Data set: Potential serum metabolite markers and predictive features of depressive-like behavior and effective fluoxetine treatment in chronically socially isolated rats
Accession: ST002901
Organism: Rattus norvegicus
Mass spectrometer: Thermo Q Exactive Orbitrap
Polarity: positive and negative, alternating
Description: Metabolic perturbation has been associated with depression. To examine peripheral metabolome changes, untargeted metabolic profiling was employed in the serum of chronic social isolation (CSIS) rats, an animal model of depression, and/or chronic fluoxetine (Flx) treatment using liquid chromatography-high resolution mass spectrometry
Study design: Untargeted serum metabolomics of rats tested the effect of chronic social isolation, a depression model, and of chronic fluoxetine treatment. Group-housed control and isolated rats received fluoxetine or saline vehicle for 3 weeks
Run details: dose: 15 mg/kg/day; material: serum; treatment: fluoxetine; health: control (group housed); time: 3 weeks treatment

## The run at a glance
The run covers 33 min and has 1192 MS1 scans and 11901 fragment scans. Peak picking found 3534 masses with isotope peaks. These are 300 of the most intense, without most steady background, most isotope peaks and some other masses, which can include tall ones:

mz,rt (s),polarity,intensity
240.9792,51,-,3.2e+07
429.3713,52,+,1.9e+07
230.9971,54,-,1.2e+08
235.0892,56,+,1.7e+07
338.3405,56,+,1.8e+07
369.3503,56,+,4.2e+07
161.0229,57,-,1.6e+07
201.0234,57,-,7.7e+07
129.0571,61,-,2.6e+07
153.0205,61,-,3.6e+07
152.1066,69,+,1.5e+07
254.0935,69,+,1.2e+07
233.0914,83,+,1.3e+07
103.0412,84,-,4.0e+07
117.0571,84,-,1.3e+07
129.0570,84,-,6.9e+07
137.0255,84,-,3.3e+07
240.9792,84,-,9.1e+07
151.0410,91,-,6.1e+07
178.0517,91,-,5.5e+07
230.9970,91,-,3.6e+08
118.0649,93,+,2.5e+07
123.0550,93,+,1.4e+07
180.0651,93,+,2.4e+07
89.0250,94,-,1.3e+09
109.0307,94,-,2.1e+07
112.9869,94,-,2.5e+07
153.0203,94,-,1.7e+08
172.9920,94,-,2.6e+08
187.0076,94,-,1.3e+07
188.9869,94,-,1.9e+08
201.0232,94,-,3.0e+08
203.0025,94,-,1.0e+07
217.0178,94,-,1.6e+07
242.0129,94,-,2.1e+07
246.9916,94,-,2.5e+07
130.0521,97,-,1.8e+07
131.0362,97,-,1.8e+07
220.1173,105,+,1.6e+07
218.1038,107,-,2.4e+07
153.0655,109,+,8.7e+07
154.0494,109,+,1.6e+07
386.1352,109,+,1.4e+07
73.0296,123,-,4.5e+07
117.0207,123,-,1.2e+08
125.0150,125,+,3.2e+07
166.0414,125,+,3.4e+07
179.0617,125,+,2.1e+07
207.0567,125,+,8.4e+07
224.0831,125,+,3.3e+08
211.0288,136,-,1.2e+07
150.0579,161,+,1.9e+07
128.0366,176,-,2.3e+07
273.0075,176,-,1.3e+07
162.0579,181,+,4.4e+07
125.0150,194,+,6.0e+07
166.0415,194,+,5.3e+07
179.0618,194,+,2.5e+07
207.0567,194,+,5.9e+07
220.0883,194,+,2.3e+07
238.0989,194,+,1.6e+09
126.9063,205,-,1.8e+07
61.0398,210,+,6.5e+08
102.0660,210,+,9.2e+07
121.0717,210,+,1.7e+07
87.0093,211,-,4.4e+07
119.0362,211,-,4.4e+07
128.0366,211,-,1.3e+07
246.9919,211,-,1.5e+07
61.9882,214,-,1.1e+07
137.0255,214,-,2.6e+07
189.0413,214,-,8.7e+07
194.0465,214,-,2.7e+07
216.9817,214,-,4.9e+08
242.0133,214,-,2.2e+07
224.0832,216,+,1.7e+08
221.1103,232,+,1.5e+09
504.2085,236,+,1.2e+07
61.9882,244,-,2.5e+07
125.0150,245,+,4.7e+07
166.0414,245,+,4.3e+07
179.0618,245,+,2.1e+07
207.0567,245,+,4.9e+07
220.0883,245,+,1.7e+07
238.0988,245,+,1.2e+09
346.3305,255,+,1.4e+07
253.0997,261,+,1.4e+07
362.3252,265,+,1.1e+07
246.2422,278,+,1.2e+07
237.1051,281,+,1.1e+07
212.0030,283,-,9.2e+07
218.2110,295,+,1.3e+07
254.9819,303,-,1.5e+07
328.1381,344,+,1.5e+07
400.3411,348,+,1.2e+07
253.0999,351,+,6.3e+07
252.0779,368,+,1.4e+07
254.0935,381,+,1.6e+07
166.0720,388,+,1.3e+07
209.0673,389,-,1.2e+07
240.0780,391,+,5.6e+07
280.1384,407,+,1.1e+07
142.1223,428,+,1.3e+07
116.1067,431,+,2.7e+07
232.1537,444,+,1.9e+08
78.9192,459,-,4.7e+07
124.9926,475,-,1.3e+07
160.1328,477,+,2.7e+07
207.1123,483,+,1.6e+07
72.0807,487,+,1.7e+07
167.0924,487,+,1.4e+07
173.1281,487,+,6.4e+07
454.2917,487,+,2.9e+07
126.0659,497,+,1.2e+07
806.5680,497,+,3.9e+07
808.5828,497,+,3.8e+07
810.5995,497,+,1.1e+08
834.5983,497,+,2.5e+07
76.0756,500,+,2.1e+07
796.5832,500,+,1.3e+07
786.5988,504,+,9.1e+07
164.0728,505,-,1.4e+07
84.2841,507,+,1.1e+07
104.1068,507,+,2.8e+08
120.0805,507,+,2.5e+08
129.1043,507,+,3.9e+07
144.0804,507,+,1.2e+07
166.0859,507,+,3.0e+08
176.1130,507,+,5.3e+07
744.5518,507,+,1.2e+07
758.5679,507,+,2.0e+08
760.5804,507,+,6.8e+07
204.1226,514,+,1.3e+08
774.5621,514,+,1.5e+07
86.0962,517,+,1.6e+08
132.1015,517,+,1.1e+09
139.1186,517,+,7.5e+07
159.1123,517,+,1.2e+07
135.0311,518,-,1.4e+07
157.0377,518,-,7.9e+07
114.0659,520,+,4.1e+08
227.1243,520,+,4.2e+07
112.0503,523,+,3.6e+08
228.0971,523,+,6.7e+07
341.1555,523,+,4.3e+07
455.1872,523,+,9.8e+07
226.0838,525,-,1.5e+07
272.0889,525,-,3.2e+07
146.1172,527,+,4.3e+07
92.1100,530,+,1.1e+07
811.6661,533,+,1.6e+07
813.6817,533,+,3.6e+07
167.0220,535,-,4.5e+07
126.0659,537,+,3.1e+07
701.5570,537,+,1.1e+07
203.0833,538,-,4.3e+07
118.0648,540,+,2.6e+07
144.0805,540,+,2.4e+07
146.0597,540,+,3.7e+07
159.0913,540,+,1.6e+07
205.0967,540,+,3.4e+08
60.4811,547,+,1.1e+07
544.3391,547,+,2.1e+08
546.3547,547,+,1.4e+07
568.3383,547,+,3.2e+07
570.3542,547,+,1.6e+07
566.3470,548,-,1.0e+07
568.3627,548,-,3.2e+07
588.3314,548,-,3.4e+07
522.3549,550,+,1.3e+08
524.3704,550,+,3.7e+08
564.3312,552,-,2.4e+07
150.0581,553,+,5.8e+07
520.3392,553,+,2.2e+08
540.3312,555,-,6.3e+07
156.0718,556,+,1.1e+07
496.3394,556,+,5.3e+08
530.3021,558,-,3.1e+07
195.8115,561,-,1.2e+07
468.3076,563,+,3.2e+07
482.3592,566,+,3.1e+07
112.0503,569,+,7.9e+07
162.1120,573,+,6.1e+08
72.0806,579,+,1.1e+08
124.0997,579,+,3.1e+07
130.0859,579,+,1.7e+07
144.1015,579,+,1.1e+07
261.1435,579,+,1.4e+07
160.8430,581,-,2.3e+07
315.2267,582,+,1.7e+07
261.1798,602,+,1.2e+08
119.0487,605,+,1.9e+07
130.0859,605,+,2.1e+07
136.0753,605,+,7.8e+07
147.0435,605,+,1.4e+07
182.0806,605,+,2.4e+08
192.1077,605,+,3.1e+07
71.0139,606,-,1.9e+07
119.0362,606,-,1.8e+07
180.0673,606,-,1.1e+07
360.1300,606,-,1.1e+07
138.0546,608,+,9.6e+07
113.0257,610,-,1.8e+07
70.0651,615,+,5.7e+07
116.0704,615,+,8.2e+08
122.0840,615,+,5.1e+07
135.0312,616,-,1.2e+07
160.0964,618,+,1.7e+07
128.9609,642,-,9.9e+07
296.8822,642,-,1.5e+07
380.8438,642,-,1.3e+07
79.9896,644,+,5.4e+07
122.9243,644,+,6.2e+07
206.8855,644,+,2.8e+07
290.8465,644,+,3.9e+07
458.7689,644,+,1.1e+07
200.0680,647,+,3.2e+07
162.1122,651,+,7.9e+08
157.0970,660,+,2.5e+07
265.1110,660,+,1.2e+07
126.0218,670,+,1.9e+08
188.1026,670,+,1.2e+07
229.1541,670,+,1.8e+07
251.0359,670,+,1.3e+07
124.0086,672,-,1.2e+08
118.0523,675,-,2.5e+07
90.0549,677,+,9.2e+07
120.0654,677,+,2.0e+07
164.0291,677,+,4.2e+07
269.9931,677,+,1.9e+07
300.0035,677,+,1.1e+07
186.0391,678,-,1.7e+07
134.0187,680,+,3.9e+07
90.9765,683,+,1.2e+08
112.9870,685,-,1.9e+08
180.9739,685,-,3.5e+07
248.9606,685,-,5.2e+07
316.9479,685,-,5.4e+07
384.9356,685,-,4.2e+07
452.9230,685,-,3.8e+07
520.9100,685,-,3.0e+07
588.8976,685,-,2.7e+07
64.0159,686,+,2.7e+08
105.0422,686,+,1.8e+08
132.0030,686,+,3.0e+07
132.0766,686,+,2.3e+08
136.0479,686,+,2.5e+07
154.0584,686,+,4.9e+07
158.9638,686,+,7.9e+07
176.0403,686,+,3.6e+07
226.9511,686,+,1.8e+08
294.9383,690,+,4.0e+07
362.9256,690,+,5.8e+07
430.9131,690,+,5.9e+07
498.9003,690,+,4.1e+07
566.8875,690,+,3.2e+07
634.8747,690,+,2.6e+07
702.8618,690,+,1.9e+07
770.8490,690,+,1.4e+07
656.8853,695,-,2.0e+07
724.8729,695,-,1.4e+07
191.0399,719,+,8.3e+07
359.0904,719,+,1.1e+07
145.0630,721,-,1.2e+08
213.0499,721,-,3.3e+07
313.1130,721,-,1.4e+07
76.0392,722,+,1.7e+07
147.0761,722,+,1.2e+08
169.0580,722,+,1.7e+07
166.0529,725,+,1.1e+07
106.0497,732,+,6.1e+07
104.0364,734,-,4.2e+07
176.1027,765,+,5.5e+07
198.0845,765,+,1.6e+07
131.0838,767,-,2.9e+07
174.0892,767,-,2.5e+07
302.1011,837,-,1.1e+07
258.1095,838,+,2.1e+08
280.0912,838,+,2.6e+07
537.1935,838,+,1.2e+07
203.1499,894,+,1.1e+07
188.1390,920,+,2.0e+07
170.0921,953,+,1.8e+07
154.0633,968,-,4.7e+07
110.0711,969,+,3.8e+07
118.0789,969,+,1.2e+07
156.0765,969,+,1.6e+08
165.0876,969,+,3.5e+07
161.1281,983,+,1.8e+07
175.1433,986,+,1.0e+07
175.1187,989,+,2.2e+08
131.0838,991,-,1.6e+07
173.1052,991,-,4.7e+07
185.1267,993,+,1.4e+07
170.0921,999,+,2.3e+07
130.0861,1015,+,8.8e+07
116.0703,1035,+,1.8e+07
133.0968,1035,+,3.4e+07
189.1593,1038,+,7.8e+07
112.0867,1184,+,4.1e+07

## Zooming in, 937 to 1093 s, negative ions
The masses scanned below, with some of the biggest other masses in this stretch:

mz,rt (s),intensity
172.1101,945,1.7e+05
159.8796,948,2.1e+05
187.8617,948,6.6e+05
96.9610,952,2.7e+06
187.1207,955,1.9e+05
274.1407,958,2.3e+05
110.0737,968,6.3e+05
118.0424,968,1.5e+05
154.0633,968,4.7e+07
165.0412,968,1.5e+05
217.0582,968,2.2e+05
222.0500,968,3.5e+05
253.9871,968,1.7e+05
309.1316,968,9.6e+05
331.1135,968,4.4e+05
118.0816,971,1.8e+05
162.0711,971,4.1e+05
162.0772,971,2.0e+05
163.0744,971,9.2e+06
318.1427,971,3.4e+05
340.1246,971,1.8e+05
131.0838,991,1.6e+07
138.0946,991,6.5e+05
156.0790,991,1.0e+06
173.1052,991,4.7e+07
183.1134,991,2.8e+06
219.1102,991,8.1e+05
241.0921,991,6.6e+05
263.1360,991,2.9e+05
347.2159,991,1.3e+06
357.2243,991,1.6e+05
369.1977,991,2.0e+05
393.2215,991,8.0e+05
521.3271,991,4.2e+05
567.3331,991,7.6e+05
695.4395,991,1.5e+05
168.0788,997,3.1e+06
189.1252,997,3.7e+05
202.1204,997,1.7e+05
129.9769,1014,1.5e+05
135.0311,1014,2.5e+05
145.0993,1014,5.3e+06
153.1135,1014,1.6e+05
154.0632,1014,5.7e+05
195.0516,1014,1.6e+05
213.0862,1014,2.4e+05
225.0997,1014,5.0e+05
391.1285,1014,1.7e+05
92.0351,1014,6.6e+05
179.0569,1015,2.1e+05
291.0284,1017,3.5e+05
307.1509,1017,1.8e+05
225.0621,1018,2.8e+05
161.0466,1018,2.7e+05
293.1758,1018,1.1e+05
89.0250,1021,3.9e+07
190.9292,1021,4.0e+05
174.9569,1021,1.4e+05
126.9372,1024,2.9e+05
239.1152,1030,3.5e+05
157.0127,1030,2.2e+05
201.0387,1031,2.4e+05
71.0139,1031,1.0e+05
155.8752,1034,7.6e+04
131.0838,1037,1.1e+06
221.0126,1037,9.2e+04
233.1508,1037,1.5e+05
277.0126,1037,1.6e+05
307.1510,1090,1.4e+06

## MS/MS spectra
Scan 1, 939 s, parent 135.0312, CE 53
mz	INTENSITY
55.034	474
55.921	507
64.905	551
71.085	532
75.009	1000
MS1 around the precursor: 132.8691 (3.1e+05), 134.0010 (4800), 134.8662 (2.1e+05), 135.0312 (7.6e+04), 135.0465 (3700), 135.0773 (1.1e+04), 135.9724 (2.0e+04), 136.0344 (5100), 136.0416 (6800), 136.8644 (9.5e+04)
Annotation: Best ion formula, uncertain: C5H3N4O-. The spectrum may be mixed.

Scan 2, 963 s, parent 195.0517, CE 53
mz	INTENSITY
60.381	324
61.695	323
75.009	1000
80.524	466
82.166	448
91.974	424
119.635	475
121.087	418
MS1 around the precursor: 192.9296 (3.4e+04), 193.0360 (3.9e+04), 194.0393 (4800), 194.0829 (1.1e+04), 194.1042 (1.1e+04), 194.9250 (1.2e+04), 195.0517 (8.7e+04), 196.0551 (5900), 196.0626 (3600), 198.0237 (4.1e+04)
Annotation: The ion is C7H7N4O3-. Some main peaks are unassigned, so the spectrum may be mixed.

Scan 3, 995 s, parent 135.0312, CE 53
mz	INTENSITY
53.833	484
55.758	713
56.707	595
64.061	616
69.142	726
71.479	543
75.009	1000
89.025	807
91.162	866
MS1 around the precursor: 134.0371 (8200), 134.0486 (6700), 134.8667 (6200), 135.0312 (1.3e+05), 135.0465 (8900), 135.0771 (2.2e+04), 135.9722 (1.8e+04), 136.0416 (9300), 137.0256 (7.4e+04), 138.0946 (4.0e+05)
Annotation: Best ion formula, uncertain: C5H3N4O-. Some main peaks are unassigned, so the spectrum may be mixed.

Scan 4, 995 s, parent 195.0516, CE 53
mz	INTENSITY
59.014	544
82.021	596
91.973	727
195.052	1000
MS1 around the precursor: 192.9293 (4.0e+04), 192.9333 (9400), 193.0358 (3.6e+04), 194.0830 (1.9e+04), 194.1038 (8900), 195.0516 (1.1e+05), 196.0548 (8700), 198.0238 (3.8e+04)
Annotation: Best ion formula, uncertain: C7H7N4O3-. This scan alone may not settle the call.

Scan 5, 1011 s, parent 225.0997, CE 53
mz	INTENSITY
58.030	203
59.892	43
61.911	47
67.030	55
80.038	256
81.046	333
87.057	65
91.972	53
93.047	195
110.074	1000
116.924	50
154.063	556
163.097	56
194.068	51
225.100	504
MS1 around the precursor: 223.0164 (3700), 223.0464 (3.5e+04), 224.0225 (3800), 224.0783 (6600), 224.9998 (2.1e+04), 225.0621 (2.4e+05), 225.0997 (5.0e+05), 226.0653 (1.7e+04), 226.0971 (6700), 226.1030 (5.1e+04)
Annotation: Ion C9H13N4O3-, likely [M-H]- of C9H14N4O3; structure open. Confidence 0.95.
Candidates for C9H14N4O3 [M-H]-, with the chance of each:
- Alanylhistidine, CC(N)C(=O)NC(Cc1cnc[nH]1)C(=O)O, p=42%
- Carnosine, NCCC(=O)NC(Cc1cnc[nH]1)C(=O)O, p=34%
- not listed, p=24%

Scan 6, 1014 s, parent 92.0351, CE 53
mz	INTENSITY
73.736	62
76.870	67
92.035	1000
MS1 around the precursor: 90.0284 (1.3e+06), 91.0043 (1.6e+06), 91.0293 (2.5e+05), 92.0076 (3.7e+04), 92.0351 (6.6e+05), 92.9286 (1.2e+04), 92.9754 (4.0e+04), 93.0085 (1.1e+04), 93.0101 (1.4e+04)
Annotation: Best ion formula, uncertain: C2H6NO3-. This scan alone may not settle the call.

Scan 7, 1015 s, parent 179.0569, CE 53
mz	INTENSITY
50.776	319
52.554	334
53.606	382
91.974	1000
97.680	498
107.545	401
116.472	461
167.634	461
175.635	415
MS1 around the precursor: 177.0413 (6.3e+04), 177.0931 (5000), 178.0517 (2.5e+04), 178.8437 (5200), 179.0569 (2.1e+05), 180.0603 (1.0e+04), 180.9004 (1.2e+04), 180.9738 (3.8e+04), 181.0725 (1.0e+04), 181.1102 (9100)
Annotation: Best ion formula, uncertain: C7H7N4O2-. This scan alone may not settle the call. Some main peaks are unassigned, so the spectrum may be mixed.

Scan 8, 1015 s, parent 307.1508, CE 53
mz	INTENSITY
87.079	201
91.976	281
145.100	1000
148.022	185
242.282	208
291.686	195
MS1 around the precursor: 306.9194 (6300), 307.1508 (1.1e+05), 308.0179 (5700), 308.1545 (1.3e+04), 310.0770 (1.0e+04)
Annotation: Best ion formula, uncertain: C12H23N2O7-. This scan alone may not settle the call. Some main peaks are unassigned, so the spectrum may be mixed.

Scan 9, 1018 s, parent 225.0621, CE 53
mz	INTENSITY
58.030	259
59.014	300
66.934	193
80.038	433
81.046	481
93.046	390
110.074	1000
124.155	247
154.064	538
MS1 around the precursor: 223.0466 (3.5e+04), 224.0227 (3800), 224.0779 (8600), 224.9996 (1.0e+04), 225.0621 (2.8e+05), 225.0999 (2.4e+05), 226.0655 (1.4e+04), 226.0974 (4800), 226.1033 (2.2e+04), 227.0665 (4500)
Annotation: Best ion formula, uncertain: C8H9N4O4-. This ion alone may not settle the call.

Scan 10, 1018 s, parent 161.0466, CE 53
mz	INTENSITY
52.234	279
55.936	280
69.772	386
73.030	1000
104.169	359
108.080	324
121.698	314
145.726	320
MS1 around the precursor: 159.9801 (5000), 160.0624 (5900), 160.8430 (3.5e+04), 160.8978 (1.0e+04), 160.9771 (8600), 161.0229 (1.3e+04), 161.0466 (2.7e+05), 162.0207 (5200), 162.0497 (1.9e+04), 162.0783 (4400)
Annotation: Best ion formula, uncertain: C7H5N4O-. This ion alone may not settle the call. Some main peaks are unassigned, so the spectrum may be mixed.

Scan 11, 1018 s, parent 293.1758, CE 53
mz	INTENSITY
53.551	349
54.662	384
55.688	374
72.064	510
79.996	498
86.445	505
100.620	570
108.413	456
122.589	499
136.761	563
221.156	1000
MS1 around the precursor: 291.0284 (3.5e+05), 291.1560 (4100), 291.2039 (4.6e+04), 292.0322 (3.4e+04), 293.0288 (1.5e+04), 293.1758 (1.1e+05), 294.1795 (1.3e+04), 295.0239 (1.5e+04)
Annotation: Best ion formula, uncertain: C17H25O4-. This scan alone may not settle the call. Some main peaks are unassigned, so the spectrum may be mixed.

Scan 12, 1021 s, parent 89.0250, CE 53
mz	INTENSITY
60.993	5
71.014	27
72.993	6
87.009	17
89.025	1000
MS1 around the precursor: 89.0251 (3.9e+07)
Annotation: Ion C3H5O3-, likely [M-H]- of C3H6O3; structure open. Confidence 0.90.
Candidates for C3H6O3 [M-H]-, with the chance of each:
- Lactic acid, CC(O)C(=O)O, p=7%
- Dihydroxyacetone, O=C(CO)CO, p=7%
- Glyceraldehyde, O=CC(O)CO, p=5%
- 3,3-dihydroxypropanal, O=CCC(O)O, p=4%
- prop-2-ene-1,1,2-triol, C=C(O)C(O)O, p=4%
- not listed, p=73%

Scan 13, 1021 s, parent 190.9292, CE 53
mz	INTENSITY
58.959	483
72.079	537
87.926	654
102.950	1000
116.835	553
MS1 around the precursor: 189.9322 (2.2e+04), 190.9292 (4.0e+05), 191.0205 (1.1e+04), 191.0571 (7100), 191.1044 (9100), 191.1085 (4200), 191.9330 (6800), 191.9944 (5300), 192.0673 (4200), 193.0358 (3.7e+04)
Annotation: Reads as inorganic or metal-containing ion. Confidence 0.65.

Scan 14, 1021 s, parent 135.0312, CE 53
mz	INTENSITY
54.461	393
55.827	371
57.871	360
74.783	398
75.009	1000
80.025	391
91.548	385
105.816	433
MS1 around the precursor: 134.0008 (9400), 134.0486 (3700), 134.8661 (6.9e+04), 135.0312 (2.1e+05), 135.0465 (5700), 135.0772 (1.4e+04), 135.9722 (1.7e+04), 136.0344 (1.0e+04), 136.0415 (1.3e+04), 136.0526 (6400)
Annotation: Best ion formula, uncertain: C5H3N4O-. This scan alone may not settle the call. Some main peaks are unassigned, so the spectrum may be mixed.

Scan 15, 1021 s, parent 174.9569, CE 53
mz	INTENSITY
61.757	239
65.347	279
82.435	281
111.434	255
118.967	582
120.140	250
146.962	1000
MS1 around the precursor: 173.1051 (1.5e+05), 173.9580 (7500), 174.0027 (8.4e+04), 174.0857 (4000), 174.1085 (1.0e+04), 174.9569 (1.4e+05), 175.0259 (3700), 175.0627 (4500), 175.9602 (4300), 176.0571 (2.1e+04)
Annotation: Reads as inorganic or metal-containing ion. This scan alone may not settle the call. Confidence 0.78.

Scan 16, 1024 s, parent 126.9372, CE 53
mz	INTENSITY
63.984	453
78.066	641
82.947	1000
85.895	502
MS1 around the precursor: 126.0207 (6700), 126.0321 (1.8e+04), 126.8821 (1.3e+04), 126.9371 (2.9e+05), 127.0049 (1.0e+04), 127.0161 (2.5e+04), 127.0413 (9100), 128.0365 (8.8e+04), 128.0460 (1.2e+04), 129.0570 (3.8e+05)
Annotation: Reads as inorganic or metal-containing ion. Confidence 0.65.

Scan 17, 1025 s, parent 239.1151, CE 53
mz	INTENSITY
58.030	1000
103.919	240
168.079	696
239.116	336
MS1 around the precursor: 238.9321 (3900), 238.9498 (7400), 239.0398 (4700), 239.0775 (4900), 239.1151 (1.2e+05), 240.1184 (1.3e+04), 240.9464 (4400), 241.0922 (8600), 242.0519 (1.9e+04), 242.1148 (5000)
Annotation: Tentatively Anserine, Cn1cncc1CC(NC(=O)CCN)C(=O)O or a related isomer (C10H16N4O3, [M-H]-). Confidence 0.50.
Candidates for C10H16N4O3 [M-H]-, with the chance of each:
- Anserine, Cn1cncc1CC(NC(=O)CCN)C(=O)O, p=25%
- Balenine, Cn1cnc(CC(NC(=O)CCN)C(=O)O)c1, p=6%
- not listed, p=69%

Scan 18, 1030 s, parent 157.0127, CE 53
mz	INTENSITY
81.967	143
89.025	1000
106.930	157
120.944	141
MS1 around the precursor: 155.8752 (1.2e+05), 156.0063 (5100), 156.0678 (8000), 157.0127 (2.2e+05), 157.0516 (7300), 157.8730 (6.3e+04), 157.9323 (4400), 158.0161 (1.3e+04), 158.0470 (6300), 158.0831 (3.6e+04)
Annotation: Best ion formula, uncertain: C5H2N4NaO-. This ion alone may not settle the call. Some main peaks are unassigned, so the spectrum may be mixed.

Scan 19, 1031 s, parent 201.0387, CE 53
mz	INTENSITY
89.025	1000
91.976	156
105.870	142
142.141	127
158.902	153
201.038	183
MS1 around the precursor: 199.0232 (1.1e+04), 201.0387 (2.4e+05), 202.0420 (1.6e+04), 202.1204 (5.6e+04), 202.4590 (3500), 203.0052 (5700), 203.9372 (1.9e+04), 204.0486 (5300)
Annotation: Best ion formula, uncertain: C7H6N4NaO2-. This ion alone may not settle the call. Confidence 0.87.

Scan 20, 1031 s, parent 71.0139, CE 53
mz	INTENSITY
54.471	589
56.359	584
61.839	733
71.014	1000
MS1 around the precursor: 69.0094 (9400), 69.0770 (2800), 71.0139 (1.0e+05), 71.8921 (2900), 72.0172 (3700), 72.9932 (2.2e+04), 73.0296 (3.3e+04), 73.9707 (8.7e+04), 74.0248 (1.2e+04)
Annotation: Best ion formula, uncertain: C3H3O2-. This ion alone may not settle the call. Some main peaks are unassigned, so the spectrum may be mixed.

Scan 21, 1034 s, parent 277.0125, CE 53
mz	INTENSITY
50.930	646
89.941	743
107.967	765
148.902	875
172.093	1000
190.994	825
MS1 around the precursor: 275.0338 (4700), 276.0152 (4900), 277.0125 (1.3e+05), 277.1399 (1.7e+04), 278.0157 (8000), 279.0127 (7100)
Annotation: Reads as inorganic or metal-containing ion. Confidence 0.65.

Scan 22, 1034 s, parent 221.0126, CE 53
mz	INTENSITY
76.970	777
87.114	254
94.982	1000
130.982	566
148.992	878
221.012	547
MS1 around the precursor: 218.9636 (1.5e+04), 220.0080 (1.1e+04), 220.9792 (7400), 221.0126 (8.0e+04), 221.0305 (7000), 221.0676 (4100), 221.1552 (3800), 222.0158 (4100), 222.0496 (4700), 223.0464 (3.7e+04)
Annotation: Reads as inorganic or metal-containing ion. Confidence 0.80.

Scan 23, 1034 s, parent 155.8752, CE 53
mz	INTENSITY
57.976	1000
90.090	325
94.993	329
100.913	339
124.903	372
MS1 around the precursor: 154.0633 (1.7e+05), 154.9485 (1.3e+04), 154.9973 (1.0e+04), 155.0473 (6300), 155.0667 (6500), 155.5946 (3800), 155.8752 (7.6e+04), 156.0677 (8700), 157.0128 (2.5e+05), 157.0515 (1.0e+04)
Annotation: Reads as inorganic or metal-containing ion. Confidence 0.65.

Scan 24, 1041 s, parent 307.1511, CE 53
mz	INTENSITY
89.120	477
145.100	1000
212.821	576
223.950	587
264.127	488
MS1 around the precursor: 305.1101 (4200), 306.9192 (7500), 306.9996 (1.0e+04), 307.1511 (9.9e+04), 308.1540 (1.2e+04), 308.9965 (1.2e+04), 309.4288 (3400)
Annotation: Best ion formula, uncertain: C12H23N2O7-. This scan alone may not settle the call. Some main peaks are unassigned, so the spectrum may be mixed.

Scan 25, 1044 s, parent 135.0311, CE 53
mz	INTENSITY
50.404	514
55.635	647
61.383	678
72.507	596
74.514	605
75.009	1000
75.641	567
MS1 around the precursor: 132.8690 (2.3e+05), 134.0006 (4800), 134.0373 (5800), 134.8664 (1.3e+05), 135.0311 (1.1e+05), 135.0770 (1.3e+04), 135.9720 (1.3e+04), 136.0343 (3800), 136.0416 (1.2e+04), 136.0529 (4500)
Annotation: Best ion formula, uncertain: C5H3N4O-. This scan alone may not settle the call. Some main peaks are unassigned, so the spectrum may be mixed. The spectrum may be mixed.

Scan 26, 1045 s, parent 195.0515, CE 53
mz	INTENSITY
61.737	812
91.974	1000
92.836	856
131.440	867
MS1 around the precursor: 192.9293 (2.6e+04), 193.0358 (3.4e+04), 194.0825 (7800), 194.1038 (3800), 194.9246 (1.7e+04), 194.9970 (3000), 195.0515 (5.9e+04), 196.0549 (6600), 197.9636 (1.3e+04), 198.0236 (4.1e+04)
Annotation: Best ion formula, uncertain: C7H7N4O3-. This scan alone may not settle the call. Some main peaks are unassigned, so the spectrum may be mixed.

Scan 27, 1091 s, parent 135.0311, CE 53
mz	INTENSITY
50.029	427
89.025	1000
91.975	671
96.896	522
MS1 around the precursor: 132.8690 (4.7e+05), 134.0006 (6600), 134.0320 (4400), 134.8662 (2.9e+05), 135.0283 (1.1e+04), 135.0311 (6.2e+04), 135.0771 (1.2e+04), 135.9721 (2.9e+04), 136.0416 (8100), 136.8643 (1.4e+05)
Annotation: The ion is C5H3N4O-. The spectrum may be mixed.

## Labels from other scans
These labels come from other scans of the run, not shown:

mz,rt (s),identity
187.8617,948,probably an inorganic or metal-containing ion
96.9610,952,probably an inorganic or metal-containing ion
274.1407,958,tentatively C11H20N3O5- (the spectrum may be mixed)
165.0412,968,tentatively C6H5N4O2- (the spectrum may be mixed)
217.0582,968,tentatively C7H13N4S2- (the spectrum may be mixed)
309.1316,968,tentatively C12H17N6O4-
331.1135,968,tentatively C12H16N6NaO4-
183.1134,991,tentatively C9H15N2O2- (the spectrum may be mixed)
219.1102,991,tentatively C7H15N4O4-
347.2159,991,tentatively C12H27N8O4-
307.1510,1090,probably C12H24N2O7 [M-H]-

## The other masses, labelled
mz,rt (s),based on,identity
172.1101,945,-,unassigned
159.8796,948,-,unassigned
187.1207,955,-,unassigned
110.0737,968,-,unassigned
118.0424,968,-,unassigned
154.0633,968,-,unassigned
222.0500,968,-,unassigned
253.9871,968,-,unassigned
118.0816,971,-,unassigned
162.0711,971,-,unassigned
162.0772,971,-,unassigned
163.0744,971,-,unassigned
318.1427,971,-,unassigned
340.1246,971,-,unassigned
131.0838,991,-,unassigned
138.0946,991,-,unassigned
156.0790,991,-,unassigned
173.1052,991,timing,probably [M-H]- of the molecule that gives 219.1102 (tentatively C6H14N4O2)
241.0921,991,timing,probably [M-H+HCOONa]- of the molecule that gives 219.1102 (tentatively C6H14N4O2)
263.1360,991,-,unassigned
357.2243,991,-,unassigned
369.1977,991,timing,probably [M+Na-2H]- of the molecule that gives 347.2159 (tentatively C12H28N8O4)
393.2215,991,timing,probably [M+HCOO]- of the molecule that gives 347.2159 (tentatively C12H28N8O4)
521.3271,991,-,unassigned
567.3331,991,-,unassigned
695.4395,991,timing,probably [2M-H]- of the molecule that gives 347.2159 (tentatively C12H28N8O4)
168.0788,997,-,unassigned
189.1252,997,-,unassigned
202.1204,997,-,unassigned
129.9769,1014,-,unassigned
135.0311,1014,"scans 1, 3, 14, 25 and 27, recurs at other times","tentatively C5H3N4O- (the spectrum may be mixed) (perhaps background, or a peak's tail)"
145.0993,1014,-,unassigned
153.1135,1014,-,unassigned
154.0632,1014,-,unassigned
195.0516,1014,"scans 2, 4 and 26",probably C7H7N4O3- (the spectrum may be mixed)
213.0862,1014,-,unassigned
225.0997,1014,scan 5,probably C9H14N4O3 [M-H]-
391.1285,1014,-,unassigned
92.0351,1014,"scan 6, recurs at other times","tentatively C2H6NO3- (perhaps background, or a peak's tail)"
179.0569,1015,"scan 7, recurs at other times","tentatively C7H7N4O2- (the spectrum may be mixed) (perhaps background, or a peak's tail)"
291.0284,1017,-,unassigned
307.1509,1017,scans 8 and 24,tentatively C12H23N2O7- (the spectrum may be mixed)
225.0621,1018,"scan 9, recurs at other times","tentatively C8H9N4O4- (perhaps background, or a peak's tail)"
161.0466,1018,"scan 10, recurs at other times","tentatively C7H5N4O- (the spectrum may be mixed) (perhaps background, or a peak's tail)"
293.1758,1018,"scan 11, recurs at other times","tentatively C17H25O4- (the spectrum may be mixed) (perhaps background, or a peak's tail)"
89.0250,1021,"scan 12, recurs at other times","probably C3H6O3 [M-H]- (perhaps background, or a peak's tail)"
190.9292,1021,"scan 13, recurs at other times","probably an inorganic or metal-containing ion (perhaps background, or a peak's tail)"
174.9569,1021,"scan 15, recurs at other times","probably an inorganic or metal-containing ion (perhaps background, or a peak's tail)"
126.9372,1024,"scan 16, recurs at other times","probably an inorganic or metal-containing ion (perhaps background, or a peak's tail)"
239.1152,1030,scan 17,"tentatively Anserine or an isomer, C10H16N4O3 [M-H]-"
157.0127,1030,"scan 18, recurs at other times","tentatively C5H2N4NaO- (the spectrum may be mixed) (perhaps background, or a peak's tail)"
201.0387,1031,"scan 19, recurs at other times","tentatively C7H6N4NaO2- (perhaps background, or a peak's tail)"
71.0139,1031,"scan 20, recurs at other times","tentatively C3H3O2- (the spectrum may be mixed) (perhaps background, or a peak's tail)"
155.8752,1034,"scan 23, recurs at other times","probably an inorganic or metal-containing ion (perhaps background, or a peak's tail)"
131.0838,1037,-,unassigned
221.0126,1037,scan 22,probably an inorganic or metal-containing ion
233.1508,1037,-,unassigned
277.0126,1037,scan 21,probably an inorganic or metal-containing ion

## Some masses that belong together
- At 991 s, 4 masses probably come from one molecule, C12H28N8O4: 347.2159 [M-H]-, 393.2215 [M+HCOO]-, 369.1977 [M+Na-2H]- and 695.4395 [2M-H]-.
- At 991 s, 3 masses probably come from one molecule, C6H14N4O2: 219.1102 [M+HCOO]-, 173.1052 [M-H]- and 241.0921 [M-H+HCOONa]-.